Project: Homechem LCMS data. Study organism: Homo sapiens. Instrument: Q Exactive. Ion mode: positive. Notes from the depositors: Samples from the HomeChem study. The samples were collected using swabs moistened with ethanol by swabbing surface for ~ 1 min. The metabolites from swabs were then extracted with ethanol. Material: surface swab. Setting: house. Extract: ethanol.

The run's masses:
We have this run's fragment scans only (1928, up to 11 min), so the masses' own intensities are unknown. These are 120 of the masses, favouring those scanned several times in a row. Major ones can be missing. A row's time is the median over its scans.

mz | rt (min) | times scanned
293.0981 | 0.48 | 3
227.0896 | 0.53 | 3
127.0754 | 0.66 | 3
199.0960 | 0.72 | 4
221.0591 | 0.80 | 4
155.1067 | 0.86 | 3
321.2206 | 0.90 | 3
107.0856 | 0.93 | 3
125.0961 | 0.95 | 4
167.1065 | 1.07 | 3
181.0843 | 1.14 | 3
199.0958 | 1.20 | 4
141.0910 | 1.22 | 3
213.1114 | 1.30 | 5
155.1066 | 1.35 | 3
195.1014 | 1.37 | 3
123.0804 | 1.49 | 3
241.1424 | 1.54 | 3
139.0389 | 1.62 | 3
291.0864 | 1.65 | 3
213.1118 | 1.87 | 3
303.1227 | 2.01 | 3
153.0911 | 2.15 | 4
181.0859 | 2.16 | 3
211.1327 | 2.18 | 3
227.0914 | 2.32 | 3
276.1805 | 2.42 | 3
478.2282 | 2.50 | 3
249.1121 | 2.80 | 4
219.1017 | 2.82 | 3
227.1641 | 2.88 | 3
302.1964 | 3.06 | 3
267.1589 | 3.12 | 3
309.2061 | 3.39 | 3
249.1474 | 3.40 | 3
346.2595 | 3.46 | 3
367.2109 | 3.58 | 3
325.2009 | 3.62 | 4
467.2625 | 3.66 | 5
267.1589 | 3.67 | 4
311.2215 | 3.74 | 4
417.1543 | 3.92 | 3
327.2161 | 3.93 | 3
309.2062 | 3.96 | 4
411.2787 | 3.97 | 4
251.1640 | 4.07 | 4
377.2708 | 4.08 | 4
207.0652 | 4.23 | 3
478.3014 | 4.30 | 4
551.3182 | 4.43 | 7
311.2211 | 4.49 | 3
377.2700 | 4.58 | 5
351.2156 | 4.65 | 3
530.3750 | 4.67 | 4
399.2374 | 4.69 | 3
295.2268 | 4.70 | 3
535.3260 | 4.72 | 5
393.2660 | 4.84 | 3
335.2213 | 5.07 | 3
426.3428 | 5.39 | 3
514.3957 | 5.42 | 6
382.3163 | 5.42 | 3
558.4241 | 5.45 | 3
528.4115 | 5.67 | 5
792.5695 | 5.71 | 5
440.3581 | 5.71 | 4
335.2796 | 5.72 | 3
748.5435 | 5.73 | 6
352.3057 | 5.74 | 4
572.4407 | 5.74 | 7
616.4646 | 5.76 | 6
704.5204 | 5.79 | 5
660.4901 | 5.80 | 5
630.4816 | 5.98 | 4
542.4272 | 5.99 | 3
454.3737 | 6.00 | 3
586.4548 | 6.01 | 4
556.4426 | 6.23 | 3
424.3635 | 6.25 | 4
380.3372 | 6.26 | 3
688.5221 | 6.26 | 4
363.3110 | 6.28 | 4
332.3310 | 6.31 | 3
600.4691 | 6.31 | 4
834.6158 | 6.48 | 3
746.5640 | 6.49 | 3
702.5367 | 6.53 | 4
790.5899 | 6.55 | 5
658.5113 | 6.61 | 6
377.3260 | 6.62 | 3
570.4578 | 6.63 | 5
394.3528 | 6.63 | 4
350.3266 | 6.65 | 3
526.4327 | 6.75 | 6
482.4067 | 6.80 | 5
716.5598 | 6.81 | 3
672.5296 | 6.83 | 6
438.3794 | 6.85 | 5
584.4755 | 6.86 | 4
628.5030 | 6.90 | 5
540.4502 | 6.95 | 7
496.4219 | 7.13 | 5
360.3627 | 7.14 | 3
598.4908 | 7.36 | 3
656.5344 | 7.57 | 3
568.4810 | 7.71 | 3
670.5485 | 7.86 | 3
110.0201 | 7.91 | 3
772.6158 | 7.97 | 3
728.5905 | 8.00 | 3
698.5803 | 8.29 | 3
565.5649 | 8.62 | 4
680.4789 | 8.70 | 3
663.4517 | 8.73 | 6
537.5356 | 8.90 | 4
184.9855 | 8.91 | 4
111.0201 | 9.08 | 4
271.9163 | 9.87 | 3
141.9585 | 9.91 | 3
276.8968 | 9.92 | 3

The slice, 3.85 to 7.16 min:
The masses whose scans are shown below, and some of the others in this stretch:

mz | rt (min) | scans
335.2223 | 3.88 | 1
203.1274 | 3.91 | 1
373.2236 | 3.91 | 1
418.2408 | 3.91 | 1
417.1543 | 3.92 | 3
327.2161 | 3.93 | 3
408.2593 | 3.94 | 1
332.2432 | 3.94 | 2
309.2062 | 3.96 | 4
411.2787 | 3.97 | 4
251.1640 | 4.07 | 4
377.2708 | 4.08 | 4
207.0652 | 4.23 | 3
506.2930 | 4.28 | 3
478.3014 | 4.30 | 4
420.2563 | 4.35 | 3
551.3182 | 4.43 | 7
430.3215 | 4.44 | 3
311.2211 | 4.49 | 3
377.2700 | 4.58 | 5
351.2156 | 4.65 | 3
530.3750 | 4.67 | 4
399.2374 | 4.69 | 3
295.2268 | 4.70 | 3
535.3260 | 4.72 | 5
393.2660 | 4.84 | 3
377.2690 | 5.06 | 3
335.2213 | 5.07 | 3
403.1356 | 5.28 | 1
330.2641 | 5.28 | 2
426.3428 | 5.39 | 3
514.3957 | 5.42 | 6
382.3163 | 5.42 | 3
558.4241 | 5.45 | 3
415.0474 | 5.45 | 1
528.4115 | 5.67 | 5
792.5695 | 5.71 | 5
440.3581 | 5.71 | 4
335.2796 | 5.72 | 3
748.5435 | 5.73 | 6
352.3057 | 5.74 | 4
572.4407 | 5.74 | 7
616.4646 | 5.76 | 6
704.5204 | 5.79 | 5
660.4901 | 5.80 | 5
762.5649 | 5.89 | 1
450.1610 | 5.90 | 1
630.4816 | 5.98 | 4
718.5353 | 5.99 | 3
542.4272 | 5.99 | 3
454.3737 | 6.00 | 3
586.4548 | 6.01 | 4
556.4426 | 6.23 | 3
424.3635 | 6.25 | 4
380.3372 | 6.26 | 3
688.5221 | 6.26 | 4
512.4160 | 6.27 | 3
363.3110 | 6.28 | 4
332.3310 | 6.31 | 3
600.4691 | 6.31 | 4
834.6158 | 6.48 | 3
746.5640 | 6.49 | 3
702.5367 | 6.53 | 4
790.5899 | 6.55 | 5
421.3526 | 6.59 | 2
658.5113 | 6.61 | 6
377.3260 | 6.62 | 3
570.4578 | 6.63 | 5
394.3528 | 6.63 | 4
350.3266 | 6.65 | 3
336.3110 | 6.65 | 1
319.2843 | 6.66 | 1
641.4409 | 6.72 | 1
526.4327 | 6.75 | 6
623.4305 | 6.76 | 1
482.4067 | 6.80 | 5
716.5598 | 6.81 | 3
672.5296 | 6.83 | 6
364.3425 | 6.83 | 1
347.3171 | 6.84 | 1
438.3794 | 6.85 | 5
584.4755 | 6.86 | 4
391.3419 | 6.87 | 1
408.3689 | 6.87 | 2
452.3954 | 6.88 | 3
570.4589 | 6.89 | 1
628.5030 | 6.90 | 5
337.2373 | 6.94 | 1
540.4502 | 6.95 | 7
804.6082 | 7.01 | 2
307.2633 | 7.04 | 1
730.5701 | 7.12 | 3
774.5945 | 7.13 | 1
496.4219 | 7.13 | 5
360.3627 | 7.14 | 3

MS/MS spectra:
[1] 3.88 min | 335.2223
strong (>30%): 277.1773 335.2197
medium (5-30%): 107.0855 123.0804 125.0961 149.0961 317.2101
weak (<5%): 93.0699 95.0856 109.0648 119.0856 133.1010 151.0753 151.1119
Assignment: Best ion formula, uncertain: C20H31O4+. A better scan would help confirm this.

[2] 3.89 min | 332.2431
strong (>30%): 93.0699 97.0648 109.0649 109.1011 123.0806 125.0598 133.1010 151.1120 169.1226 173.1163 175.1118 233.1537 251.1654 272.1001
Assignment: Best ion formula, uncertain: C17H34NO5+. A better scan would help confirm this.
Peak formulas, by exact mass: 233.1537 C15H21O2+; 175.1118 C12H15O+; 173.1163 C9H17O3+; 169.1226 C10H17O2+; 151.1120 C10H15O+; 133.1010 C10H13+; 125.0598 C7H9O2+; 123.0806 C8H11O+; 109.1011 C8H13+; 109.0649 C7H9O+; 97.0648 C6H9O+; 93.0699 C7H9+

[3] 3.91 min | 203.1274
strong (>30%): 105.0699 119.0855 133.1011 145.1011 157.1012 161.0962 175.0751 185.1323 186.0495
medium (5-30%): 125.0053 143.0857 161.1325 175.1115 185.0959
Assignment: Best ion formula, uncertain: C10H19O4+. A better scan would help confirm this.

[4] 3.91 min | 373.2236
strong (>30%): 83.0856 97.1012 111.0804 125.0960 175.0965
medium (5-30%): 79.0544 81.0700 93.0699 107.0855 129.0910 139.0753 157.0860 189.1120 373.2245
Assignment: Best ion formula, uncertain: C19H33O7+. A better scan would help confirm this.
Peak formulas, by exact mass: 373.2245 C19H33O7+ precursor; 189.1120 C9H17O4+; 175.0965 C8H15O4+; 157.0860 C8H13O3+; 139.0753 C8H11O2+; 129.0910 C7H13O2+; 125.0960 C8H13O+; 111.0804 C7H11O+; 107.0855 C8H11+; 97.1012 C7H13+; 93.0699 C7H9+; 83.0856 C6H11+; 81.0700 C6H9+; 79.0544 C6H7+

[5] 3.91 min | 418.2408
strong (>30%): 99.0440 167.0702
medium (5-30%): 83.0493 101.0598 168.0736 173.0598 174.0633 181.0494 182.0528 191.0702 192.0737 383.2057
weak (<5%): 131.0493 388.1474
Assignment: Best ion formula, uncertain: C16H32N7O6+. This ion alone may not settle the call.
Peak formulas, by exact mass: 191.0702 C11H11O3+; 181.0494 C9H9O4+; 173.0598 C11H9O2+; 167.0702 C9H11O3+; 101.0598 C5H9O2+; 99.0440 C5H7O2+; 83.0493 C5H7O+

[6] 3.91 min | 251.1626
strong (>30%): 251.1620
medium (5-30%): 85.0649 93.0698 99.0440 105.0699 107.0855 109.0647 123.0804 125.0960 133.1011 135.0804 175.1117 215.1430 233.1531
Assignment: Losses from the precursor: H2O to 233.1531. By mass alone: 135.0804 C9H11O+, 133.1011 C10H13+, 125.0960 C8H13O+, 123.0804 C8H11O+, 109.0647 C7H9O+, 107.0855 C8H11+, 105.0699 C8H9+, 99.0440 C5H7O2+, 93.0698 C7H9+, 85.0649 C5H9O+.

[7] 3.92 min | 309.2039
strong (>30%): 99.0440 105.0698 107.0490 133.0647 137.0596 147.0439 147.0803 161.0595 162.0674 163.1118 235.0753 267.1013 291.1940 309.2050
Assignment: Best ion formula, uncertain: C18H29O4+.
Peak formulas, by exact mass: 309.2050 C18H29O4+ precursor; 163.1118 C11H15O+; 162.0674 C10H10O2+•; 161.0595 C10H9O2+; 147.0803 C10H11O+; 147.0439 C9H7O2+; 137.0596 C8H9O2+; 133.0647 C9H9O+; 107.0490 C7H7O+; 105.0698 C8H9+; 99.0440 C5H7O2+

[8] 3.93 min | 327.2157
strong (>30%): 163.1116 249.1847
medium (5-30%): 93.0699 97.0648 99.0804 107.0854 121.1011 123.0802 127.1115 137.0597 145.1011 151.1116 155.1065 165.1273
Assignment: C18H31O5+; most likely C18H30O5 as [M+H]+. No structure assigned.
Peak formulas, by exact mass: 249.1847 C16H25O2+ (C2H6O3 lost); 165.1273 C11H17O+; 163.1116 C11H15O+; 155.1065 C9H15O2+; 151.1116 C10H15O+; 145.1011 C11H13+; 137.0597 C8H9O2+; 127.1115 C8H15O+; 123.0802 C8H11O+; 121.1011 C9H13+; 107.0854 C8H11+; 99.0804 C6H11O+; 97.0648 C6H9O+; 93.0699 C7H9+

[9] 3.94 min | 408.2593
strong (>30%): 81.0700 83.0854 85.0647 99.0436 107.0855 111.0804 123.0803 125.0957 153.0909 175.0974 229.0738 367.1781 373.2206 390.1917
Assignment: C19H38NO8+; most likely C19H34O8 as [M+NH4]+. No structure assigned. A better scan would help confirm this.
Peak formulas, by exact mass: 373.2206 C19H33O7+ (H2O + NH3 lost); 175.0974 C8H15O4+; 153.0909 C9H13O2+; 125.0957 C8H13O+; 123.0803 C8H11O+; 111.0804 C7H11O+; 107.0855 C8H11+; 99.0436 C5H7O2+; 85.0647 C5H9O+; 83.0854 C6H11+; 81.0700 C6H9+

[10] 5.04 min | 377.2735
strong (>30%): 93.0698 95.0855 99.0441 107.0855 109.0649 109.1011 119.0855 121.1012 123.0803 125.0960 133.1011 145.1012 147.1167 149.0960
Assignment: By mass alone: 149.0960 C10H13O+, 147.1167 C11H15+, 145.1012 C11H13+, 133.1011 C10H13+, 125.0960 C8H13O+, 123.0803 C8H11O+, 121.1012 C9H13+, 119.0855 C9H11+, 109.1011 C8H13+, 109.0649 C7H9O+, 107.0855 C8H11+, 99.0441 C5H7O2+, 95.0855 C7H11+, 93.0698 C7H9+.

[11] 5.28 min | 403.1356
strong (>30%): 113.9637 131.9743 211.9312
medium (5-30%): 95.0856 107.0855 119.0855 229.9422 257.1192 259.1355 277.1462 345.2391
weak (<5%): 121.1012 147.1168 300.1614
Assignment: Probably not a sample metabolite as such: iron adduct ion, FeC16H31N2O4S+.

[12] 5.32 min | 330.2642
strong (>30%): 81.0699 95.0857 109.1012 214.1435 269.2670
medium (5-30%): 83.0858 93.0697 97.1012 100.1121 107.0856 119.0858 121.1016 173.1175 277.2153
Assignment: Best ion formula, uncertain: C18H36NO4+.
Peak formulas, by exact mass: 277.2153 C18H29O2+ (2 H2O + NH3 lost); 214.1435 C11H20NO3+; 173.1175 C9H17O3+; 121.1016 C9H13+; 119.0858 C9H11+; 109.1012 C8H13+; 107.0856 C8H11+; 97.1012 C7H13+; 95.0857 C7H11+; 93.0697 C7H9+; 83.0858 C6H11+; 81.0699 C6H9+

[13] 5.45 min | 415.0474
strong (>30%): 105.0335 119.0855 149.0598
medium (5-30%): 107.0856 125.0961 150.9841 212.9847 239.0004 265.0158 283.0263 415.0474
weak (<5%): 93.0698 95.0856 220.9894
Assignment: By mass alone: 125.0961 C8H13O+, 119.0855 C9H11+, 107.0856 C8H11+. Formula candidates: C20H15O8S+, score 0.20.

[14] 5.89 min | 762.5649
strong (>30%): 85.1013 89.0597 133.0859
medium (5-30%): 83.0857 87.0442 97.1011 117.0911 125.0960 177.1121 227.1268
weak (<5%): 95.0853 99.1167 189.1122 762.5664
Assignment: By mass alone: 133.0859 C6H13O3+, 125.0960 C8H13O+, 117.0911 C6H13O2+, 97.1011 C7H13+, 89.0597 C4H9O2+, 87.0442 C4H7O2+, 85.1013 C6H13+, 83.0857 C6H11+. Possible markers: 133.0859 (polyethylene glycol unit), 89.0597 (polyethylene glycol unit).

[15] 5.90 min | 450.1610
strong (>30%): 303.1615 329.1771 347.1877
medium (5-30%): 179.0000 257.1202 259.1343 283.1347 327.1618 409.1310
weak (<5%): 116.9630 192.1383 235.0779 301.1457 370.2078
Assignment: Formula candidates: C22H29ClN3O3S+, score 0.23.

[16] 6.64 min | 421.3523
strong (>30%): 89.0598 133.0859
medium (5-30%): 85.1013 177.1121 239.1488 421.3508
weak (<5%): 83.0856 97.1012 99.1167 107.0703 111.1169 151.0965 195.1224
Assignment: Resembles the [M+H]+ spectrum of Laureth-5 (CCCCCCCCCCCCOCCOCCOCCOCCOCCO, m/z 407.3367); the precursor differs by +CH2. (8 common, 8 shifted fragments) That gives C23H48O6 ([M+H]+). Reads as one more CH2 (methylated form or homolog). Treat the relationship as a lead only.
Peak formulas, by exact mass: 421.3508 C23H49O6+ precursor; 239.1488 C10H23O6+; 195.1224 C8H19O5+; 151.0965 C6H15O4+; 111.1169 C8H15+; 99.1167 C7H15+; 97.1012 C7H13+; 85.1013 C6H13+; 83.0856 C6H11+

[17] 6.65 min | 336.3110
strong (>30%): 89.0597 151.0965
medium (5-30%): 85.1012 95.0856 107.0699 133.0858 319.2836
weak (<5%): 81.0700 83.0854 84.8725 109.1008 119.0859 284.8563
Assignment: [M+NH4]+ of C18H38O4; probably Triethylene Glycol Monododecyl Ether, CCCCCCCCCCCCOCCOCCOCCO or a near isomer. Likely class: Organooxygen compounds.
Peak formulas, by exact mass: 319.2836 C18H39O4+ (NH3 lost); 151.0965 C6H15O4+; 109.1008 C8H13+; 107.0699 C4H11O3+; 95.0856 C7H11+; 85.1012 C6H13+; 81.0700 C6H9+

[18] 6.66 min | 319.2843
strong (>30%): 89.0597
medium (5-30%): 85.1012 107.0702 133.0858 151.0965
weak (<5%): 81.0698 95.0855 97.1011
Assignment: Comes out with scan 17, and together they fit one molecule, C18H38O4, as [M+NH4]+ there and [M+H]+ here. Tentative: Triethylene Glycol Monododecyl Ether (C18H38O4, [M+H]+), CCCCCCCCCCCCOCCOCCOCCO, or a close isomer. Chain, branch and double-bond positions are not determined.
Peak formulas, by exact mass: 151.0965 C6H15O4+; 107.0702 C4H11O3+; 97.1011 C7H13+; 85.1012 C6H13+

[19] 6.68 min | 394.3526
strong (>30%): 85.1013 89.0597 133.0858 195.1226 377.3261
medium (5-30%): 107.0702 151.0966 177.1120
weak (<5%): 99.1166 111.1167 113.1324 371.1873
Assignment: C21H48NO5+; most likely C21H44O5 as [M+NH4]+. No structure assigned. Likely class: Organooxygen compounds.
Peak formulas, by exact mass: 377.3261 C21H45O5+ (NH3 lost); 195.1226 C8H19O5+; 151.0966 C6H15O4+; 107.0702 C4H11O3+; 85.1013 C6H13+
Structure candidates for C21H44O5 [M+NH4]+, most likely first: 0.39 2-[2-[2-(2-tridecoxyethoxy)ethoxy]ethoxy]ethanol, CCCCCCCCCCCCCOCCOCCOCCOCCO; 0.11 2-[2-[2-[2-(11-methyldodecoxy)ethoxy]ethoxy]ethoxy]ethanol, CC(C)CCCCCCCCCCOCCOCCOCCOCCO; 0.03 CCCCCCCCCC(C)CCOCCOCCOCCOCCO (in silico); 0.47 other

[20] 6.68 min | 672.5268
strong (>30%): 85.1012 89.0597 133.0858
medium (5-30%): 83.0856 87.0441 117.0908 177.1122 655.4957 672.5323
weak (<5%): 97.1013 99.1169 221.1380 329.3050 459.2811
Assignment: C34H74NO11+; most likely C34H70O11 as [M+NH4]+. No structure assigned. Likely class: Organooxygen compounds.
Peak formulas, by exact mass: 672.5323 C34H74NO11+ precursor; 459.2811 C20H43O11+; 177.1122 C8H17O4+; 133.0858 C6H13O3+; 117.0908 C6H13O2+; 97.1013 C7H13+; 89.0597 C4H9O2+; 87.0441 C4H7O2+; 85.1012 C6H13+; 83.0856 C6H11+
Structure candidates for C34H70O11 [M+NH4]+, most likely first: 0.50 CCCCCCCCCCCCCCOCCOCCOCCOCCOCCOCCOCCOCCOCCOCCO; 0.50 other

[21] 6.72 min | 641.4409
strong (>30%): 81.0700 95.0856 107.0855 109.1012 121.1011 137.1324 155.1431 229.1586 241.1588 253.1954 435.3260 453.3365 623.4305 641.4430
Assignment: The ion is C39H61O7+.
Peak formulas, by exact mass: 641.4430 C39H61O7+ precursor; 623.4305 C39H59O6+ (H2O lost); 453.3365 C30H45O3+; 435.3260 C30H43O2+; 253.1954 C19H25+; 241.1588 C17H21O+; 229.1586 C16H21O+; 155.1431 C10H19O+; 137.1324 C10H17+; 121.1011 C9H13+; 109.1012 C8H13+; 107.0855 C8H11+; 95.0856 C7H11+; 81.0700 C6H9+

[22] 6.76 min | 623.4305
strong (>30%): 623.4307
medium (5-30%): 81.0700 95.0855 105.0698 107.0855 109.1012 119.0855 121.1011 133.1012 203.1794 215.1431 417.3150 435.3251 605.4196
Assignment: The ion is C39H59O6+.
Peak formulas, by exact mass: 623.4307 C39H59O6+ precursor; 605.4196 C39H57O5+ (H2O lost); 435.3251 C30H43O2+; 417.3150 C30H41O+; 215.1431 C15H19O+; 203.1794 C15H23+; 133.1012 C10H13+; 121.1011 C9H13+; 119.0855 C9H11+; 109.1012 C8H13+; 107.0855 C8H11+; 105.0698 C8H9+; 95.0855 C7H11+; 81.0700 C6H9+

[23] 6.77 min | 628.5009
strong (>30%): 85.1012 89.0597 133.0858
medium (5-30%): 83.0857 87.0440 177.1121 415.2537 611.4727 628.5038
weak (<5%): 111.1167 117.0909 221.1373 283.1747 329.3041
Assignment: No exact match. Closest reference: Polidocanol, CCCCCCCCCCCCOCCOCCOCCOCCOCCOCCOCCOCCOCCO ([M+NH4]+ 600.4681), shifted by +28.0313 (+C2H4). (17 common, 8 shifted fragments) That gives C32H66O10 ([M+NH4]+). Probably C2H4 more (chain two carbons longer, or two methyls); the site is not known. The link is tentative.
Peak formulas, by exact mass: 628.5038 C32H70NO10+ precursor; 611.4727 C32H67O10+ (NH3 lost); 415.2537 C18H39O10+; 329.3041 C20H41O3+; 283.1747 C12H27O7+; 177.1121 C8H17O4+; 133.0858 C6H13O3+; 117.0909 C6H13O2+; 111.1167 C8H15+; 89.0597 C4H9O2+; 87.0440 C4H7O2+; 85.1012 C6H13+; 83.0857 C6H11+

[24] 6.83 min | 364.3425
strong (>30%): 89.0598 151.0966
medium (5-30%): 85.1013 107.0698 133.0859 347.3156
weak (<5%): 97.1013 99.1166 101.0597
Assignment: Tentatively 2-[2-(2-tetradecoxyethoxy)ethoxy]ethanol, CCCCCCCCCCCCCCOCCOCCOCCO or a related isomer (C20H42O4, [M+NH4]+). Likely class: Organooxygen compounds.
Peak formulas, by exact mass: 347.3156 C20H43O4+ (NH3 lost); 151.0966 C6H15O4+; 107.0698 C4H11O3+; 101.0597 C5H9O2+; 85.1013 C6H13+

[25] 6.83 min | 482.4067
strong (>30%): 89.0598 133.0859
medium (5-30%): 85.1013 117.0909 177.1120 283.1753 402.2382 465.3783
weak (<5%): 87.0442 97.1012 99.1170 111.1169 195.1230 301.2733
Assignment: C25H56NO7+; most likely C25H52O7 as [M+NH4]+. No structure assigned. Likely class: Organooxygen compounds.
Peak formulas, by exact mass: 465.3783 C25H53O7+ (NH3 lost); 283.1753 C12H27O7+; 117.0909 C6H13O2+; 97.1012 C7H13+; 87.0442 C4H7O2+; 85.1013 C6H13+

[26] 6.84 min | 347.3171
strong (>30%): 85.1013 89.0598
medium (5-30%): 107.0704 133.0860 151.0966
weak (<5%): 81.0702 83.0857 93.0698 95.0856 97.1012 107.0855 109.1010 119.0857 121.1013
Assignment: Elutes with scan 24, and the two masses fit one molecule, C20H42O4, as [M+NH4]+ there and [M+H]+ here. That would make the ion C20H43O4+.
Peak formulas, by exact mass: 151.0966 C6H15O4+; 107.0704 C4H11O3+; 85.1013 C6H13+

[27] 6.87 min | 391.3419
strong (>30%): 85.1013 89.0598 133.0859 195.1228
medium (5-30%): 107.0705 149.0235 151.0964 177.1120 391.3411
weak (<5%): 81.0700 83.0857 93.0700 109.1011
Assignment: The ion is C22H47O5+. Likely class: Organooxygen compounds.
Peak formulas, by exact mass: 391.3411 C22H47O5+ precursor; 195.1228 C8H19O5+; 151.0964 C6H15O4+; 107.0705 C4H11O3+; 85.1013 C6H13+

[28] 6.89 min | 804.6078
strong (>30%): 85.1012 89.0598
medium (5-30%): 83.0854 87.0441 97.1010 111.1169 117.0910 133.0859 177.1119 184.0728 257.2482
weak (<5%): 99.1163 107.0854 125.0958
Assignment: C40H86NO14+; most likely C40H82O14 as [M+NH4]+. No structure assigned. Likely class: Organooxygen compounds.
Peak formulas, by exact mass: 257.2482 C16H33O2+; 177.1119 C8H17O4+; 133.0859 C6H13O3+; 125.0958 C8H13O+; 117.0910 C6H13O2+; 111.1169 C8H15+; 99.1163 C7H15+; 97.1010 C7H13+; 89.0598 C4H9O2+; 87.0441 C4H7O2+; 85.1012 C6H13+; 83.0854 C6H11+
Structure candidates for C40H82O14 [M+NH4]+, most likely first: 0.49 CCCCCCCCCCCCCCOCCOCCOCCOCCOCCOCCOCCOCCOCCOCCOCCOCCOCCO; 0.51 other

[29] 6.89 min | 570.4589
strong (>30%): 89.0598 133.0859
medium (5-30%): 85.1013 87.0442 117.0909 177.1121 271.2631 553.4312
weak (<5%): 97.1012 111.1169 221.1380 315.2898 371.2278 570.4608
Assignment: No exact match. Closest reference: Polidocanol, CCCCCCCCCCCCOCCOCCOCCOCCOCCOCCOCCOCCOCCO ([M+NH4]+ 600.4681), shifted by -30.0106 (-CH2O). (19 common, 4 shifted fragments) That gives C29H60O9 ([M+NH4]+). The formula is firmer than the structure.
Peak formulas, by exact mass: 570.4608 C29H64NO9+ precursor; 553.4312 C29H61O9+ (NH3 lost); 371.2278 C16H35O9+; 271.2631 C17H35O2+; 221.1380 C10H21O5+; 177.1121 C8H17O4+; 133.0859 C6H13O3+; 117.0909 C6H13O2+; 111.1169 C8H15+; 97.1012 C7H13+; 89.0598 C4H9O2+; 87.0442 C4H7O2+; 85.1013 C6H13+

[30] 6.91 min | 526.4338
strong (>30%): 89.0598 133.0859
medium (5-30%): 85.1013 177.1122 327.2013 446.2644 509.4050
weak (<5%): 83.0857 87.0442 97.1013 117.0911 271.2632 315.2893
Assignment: C27H60NO8+; most likely C27H56O8 as [M+NH4]+. No structure assigned. Likely class: Organooxygen compounds.
Peak formulas, by exact mass: 509.4050 C27H57O8+ (NH3 lost); 327.2013 C14H31O8+; 271.2632 C17H35O2+; 85.1013 C6H13+
Structure candidates for C27H56O8 [M+NH4]+, most likely first: 0.19 CCCCCCCCCCCCCOCCOCCOCCOCCOCCOCCOCCO; 0.10 CCCCCCCCCCCC(C)OCCOCCOCCOCCOCCOCCOCCO (in silico); 0.71 other

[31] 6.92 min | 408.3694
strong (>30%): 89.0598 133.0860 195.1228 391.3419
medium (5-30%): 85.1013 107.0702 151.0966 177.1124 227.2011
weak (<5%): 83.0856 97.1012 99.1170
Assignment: Tentatively 2-[2-[2-(2-tetradecoxyethoxy)ethoxy]ethoxy]ethanol, CCCCCCCCCCCCCCOCCOCCOCCOCCO or a related isomer (C22H46O5, [M+NH4]+). Likely class: Organooxygen compounds.
Peak formulas, by exact mass: 391.3419 C22H47O5+ (NH3 lost); 195.1228 C8H19O5+; 151.0966 C6H15O4+; 107.0702 C4H11O3+; 85.1013 C6H13+

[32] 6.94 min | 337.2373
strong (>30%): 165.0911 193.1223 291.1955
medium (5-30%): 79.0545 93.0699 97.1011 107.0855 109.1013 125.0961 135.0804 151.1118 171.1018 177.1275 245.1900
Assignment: The ion is C20H33O4+.
Peak formulas, by exact mass: 291.1955 C18H27O3+ (C2H6O lost); 245.1900 C17H25O+ (C3H8O3 lost); 193.1223 C12H17O2+; 177.1275 C12H17O+; 171.1018 C9H15O3+; 165.0911 C10H13O2+; 151.1118 C10H15O+; 135.0804 C9H11O+; 125.0961 C8H13O+; 109.1013 C8H13+; 107.0855 C8H11+; 97.1011 C7H13+; 93.0699 C7H9+; 79.0545 C6H7+

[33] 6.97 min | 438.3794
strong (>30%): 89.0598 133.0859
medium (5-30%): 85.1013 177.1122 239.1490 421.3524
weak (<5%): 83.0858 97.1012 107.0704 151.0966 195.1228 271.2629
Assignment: C23H52NO6+; most likely C23H48O6 as [M+NH4]+. No structure assigned. Likely class: Organooxygen compounds.
Peak formulas, by exact mass: 421.3524 C23H49O6+ (NH3 lost); 239.1490 C10H23O6+; 85.1013 C6H13+

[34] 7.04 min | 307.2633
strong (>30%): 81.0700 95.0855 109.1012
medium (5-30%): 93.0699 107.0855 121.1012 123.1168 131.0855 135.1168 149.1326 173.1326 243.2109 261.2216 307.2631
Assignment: The ion is C20H35O2+. Likely class: Fatty Acyls. Possibly formed in the source.
Peak formulas, by exact mass: 307.2631 C20H35O2+ precursor; 261.2216 C18H29O+ (C2H6O lost); 243.2109 C18H27+; 149.1326 C11H17+; 135.1168 C10H15+; 131.0855 C10H11+; 123.1168 C9H15+; 121.1012 C9H13+; 109.1012 C8H13+; 107.0855 C8H11+; 95.0855 C7H11+; 93.0699 C7H9+; 81.0700 C6H9+

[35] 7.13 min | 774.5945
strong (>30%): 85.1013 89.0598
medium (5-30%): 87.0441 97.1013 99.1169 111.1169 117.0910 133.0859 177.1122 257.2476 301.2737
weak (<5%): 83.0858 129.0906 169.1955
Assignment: C39H84NO13+; most likely C39H80O13 as [M+NH4]+. No structure assigned. Likely class: Organooxygen compounds.
Peak formulas, by exact mass: 301.2737 C18H37O3+; 257.2476 C16H33O2+; 177.1122 C8H17O4+; 133.0859 C6H13O3+; 117.0910 C6H13O2+; 111.1169 C8H15+; 99.1169 C7H15+; 97.1013 C7H13+; 89.0598 C4H9O2+; 87.0441 C4H7O2+; 85.1013 C6H13+; 83.0858 C6H11+
Structure candidates for C39H80O13 [M+NH4]+, most likely first: 0.49 CCCCCCCCCCCCCCCOCCOCCOCCOCCOCCOCCOCCOCCOCCOCCOCCOCCO; 0.51 other

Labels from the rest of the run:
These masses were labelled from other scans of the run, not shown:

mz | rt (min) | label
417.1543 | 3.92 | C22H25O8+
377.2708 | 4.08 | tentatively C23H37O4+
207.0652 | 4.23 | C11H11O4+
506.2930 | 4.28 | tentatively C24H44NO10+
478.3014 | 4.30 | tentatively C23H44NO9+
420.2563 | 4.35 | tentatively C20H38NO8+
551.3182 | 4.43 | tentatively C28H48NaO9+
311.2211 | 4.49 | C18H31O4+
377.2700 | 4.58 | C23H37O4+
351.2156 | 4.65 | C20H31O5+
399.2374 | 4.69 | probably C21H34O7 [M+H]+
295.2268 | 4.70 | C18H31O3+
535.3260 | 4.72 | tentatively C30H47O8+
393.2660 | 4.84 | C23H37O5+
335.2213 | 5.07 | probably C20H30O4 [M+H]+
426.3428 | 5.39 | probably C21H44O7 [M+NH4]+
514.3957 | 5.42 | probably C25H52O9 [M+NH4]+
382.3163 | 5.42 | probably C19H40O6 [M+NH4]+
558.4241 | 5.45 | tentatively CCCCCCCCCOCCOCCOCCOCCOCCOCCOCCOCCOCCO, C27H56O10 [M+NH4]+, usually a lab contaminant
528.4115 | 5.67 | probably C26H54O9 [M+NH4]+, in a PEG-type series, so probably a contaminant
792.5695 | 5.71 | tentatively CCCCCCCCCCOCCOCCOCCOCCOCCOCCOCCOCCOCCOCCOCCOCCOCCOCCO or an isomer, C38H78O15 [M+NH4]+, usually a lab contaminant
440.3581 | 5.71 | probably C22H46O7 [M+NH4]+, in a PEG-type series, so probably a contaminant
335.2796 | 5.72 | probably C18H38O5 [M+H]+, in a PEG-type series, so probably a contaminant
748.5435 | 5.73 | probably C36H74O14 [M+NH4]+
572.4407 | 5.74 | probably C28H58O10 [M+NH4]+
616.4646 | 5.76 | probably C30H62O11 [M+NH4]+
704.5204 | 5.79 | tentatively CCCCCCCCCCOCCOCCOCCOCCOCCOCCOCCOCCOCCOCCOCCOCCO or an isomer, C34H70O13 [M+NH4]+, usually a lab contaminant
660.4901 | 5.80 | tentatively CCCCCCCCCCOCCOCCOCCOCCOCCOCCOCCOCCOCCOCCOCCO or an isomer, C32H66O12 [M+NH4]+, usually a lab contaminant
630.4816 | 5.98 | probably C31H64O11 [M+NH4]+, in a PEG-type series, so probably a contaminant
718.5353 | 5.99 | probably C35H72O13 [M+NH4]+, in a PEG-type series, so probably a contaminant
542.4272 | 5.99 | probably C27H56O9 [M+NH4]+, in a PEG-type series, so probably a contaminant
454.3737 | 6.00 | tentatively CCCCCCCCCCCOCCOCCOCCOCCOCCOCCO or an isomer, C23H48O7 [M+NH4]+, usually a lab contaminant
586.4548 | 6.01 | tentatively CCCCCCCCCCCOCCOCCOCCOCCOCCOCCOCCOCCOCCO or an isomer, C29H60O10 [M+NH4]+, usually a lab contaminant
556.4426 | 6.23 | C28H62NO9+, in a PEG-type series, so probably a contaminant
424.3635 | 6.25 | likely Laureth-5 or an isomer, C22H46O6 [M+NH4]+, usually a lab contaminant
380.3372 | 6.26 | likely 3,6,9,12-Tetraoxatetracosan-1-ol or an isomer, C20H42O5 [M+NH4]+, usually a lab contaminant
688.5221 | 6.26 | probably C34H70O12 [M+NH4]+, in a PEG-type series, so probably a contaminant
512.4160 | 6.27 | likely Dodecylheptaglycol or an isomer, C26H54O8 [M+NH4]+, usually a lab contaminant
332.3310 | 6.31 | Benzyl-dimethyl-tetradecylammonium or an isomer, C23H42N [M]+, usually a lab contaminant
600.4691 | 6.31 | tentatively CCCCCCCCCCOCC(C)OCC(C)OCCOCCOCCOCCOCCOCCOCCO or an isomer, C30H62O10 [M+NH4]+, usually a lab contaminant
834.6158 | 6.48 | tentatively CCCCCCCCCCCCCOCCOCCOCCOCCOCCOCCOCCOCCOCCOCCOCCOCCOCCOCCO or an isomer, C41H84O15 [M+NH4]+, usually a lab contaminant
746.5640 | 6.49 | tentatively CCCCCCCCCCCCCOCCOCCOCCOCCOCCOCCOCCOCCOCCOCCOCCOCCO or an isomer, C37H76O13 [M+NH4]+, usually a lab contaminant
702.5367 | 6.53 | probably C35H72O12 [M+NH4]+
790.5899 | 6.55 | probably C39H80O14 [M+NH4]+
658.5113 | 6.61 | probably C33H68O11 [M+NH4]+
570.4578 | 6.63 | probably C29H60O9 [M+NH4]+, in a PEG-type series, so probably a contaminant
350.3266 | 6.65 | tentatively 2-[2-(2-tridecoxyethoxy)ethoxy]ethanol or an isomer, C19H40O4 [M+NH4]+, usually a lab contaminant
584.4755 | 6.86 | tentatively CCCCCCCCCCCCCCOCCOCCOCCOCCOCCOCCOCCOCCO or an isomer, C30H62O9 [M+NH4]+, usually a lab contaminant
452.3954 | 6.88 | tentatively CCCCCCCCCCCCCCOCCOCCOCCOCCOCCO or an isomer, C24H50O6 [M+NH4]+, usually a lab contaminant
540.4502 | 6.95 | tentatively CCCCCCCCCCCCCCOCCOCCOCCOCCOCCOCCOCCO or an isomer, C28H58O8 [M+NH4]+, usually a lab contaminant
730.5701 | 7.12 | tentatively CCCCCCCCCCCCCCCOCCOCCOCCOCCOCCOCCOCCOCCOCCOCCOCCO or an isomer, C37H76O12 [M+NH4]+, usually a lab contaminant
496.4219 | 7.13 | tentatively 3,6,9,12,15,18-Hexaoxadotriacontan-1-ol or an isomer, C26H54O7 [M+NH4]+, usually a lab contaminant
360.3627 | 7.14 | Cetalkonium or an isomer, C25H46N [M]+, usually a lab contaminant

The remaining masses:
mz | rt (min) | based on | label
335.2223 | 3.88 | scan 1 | tentatively C20H31O4+
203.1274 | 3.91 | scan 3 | tentatively C10H19O4+
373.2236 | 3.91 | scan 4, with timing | probably [M+H-H2O]+ of the molecule that gives 408.2593 (C19H34O8)
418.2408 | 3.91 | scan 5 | tentatively C16H32N7O6+
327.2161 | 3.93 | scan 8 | probably C18H30O5 [M+H]+
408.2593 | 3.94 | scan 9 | probably C19H34O8 [M+NH4]+
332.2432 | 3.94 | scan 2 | tentatively C17H34NO5+
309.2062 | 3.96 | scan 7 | tentatively C18H29O4+
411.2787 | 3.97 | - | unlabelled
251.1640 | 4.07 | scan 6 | unlabelled
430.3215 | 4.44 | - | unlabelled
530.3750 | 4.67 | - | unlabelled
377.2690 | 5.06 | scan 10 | unlabelled
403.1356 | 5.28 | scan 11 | probably an iron adduct ion
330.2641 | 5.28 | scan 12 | tentatively C18H36NO4+
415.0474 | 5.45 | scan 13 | unlabelled
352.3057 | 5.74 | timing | probably [M+NH4]+ of the molecule that gives 335.2796 (C18H38O5), in a PEG-type series, so probably a contaminant
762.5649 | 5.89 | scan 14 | unlabelled
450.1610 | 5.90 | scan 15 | unlabelled
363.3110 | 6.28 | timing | probably [M+H]+ of the molecule that gives 380.3372 (likely 3,6,9,12-Tetraoxatetracosan-1-ol or an isomer), usually a lab contaminant
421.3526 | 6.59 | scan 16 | probably C23H48O6 [M+H]+, in a PEG-type series, so probably a contaminant
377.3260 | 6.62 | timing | probably [M+H]+ of the molecule that gives 394.3528 (C21H44O5), in a PEG-type series, so probably a contaminant
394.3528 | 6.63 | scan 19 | probably C21H44O5 [M+NH4]+, in a PEG-type series, so probably a contaminant
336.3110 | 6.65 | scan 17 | likely Triethylene Glycol Monododecyl Ether or an isomer, C18H38O4 [M+NH4]+, usually a lab contaminant
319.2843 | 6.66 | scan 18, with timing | probably [M+H]+ of the molecule that gives 336.3110 (likely Triethylene Glycol Monododecyl Ether or an isomer), usually a lab contaminant
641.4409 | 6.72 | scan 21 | C39H61O7+
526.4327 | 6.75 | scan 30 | probably C27H56O8 [M+NH4]+, in a PEG-type series, so probably a contaminant
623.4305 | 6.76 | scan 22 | C39H59O6+
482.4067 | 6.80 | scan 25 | probably C25H52O7 [M+NH4]+, in a PEG-type series, so probably a contaminant
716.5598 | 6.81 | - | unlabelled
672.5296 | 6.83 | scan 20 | probably C34H70O11 [M+NH4]+, in a PEG-type series, so probably a contaminant
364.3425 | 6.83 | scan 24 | tentatively 2-[2-(2-tetradecoxyethoxy)ethoxy]ethanol or an isomer, C20H42O4 [M+NH4]+, usually a lab contaminant
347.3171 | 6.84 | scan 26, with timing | probably [M+H]+ of the molecule that gives 364.3425 (tentatively 2-[2-(2-tetradecoxyethoxy)ethoxy]ethanol or an isomer), usually a lab contaminant
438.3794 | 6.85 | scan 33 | probably C23H48O6 [M+NH4]+, in a PEG-type series, so probably a contaminant
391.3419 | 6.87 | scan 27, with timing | probably [M+H]+ of the molecule that gives 408.3689 (C22H46O5), usually a lab contaminant
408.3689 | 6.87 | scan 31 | tentatively 2-[2-[2-(2-tetradecoxyethoxy)ethoxy]ethoxy]ethanol or an isomer, C22H46O5 [M+NH4]+, usually a lab contaminant
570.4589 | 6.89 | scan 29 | probably C29H60O9 [M+NH4]+, in a PEG-type series, so probably a contaminant
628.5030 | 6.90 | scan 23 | probably C32H66O10 [M+NH4]+, in a PEG-type series, so probably a contaminant
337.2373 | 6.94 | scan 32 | C20H33O4+
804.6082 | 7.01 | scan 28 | probably C40H82O14 [M+NH4]+, in a PEG-type series, so probably a contaminant
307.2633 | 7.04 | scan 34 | C20H35O2+
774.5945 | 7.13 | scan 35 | probably C39H80O13 [M+NH4]+

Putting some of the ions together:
- At 3.94 min, 2 masses probably come from one molecule, C19H34O8: 408.2593 [M+NH4]+ and 373.2236 [M+H-H2O]+.
- At 5.72 min, 2 masses probably come from one molecule, C18H38O5, in a PEG-type series, so probably a contaminant: 335.2796 [M+H]+ and 352.3057 [M+NH4]+.
- At 6.26 min, 2 masses probably come from one molecule, likely 3,6,9,12-Tetraoxatetracosan-1-ol or an isomer (C20H42O5), usually a lab contaminant: 380.3372 [M+NH4]+ and 363.3110 [M+H]+.
- At 6.63 min, 2 masses probably come from one molecule, C21H44O5, in a PEG-type series, so probably a contaminant: 394.3528 [M+NH4]+ and 377.3260 [M+H]+.
- At 6.65 min, 2 masses probably come from one molecule, likely Triethylene Glycol Monododecyl Ether or an isomer (C18H38O4), usually a lab contaminant: 336.3110 [M+NH4]+ and 319.2843 [M+H]+.
- At 6.83 min, 2 masses probably come from one molecule, tentatively 2-[2-(2-tetradecoxyethoxy)ethoxy]ethanol or an isomer (C20H42O4), usually a lab contaminant: 364.3425 [M+NH4]+ and 347.3171 [M+H]+.
- At 6.87 min, 2 masses probably come from one molecule, tentatively 2-[2-[2-(2-tetradecoxyethoxy)ethoxy]ethoxy]ethanol or an isomer (C22H46O5), usually a lab contaminant: 408.3689 [M+NH4]+ and 391.3419 [M+H]+.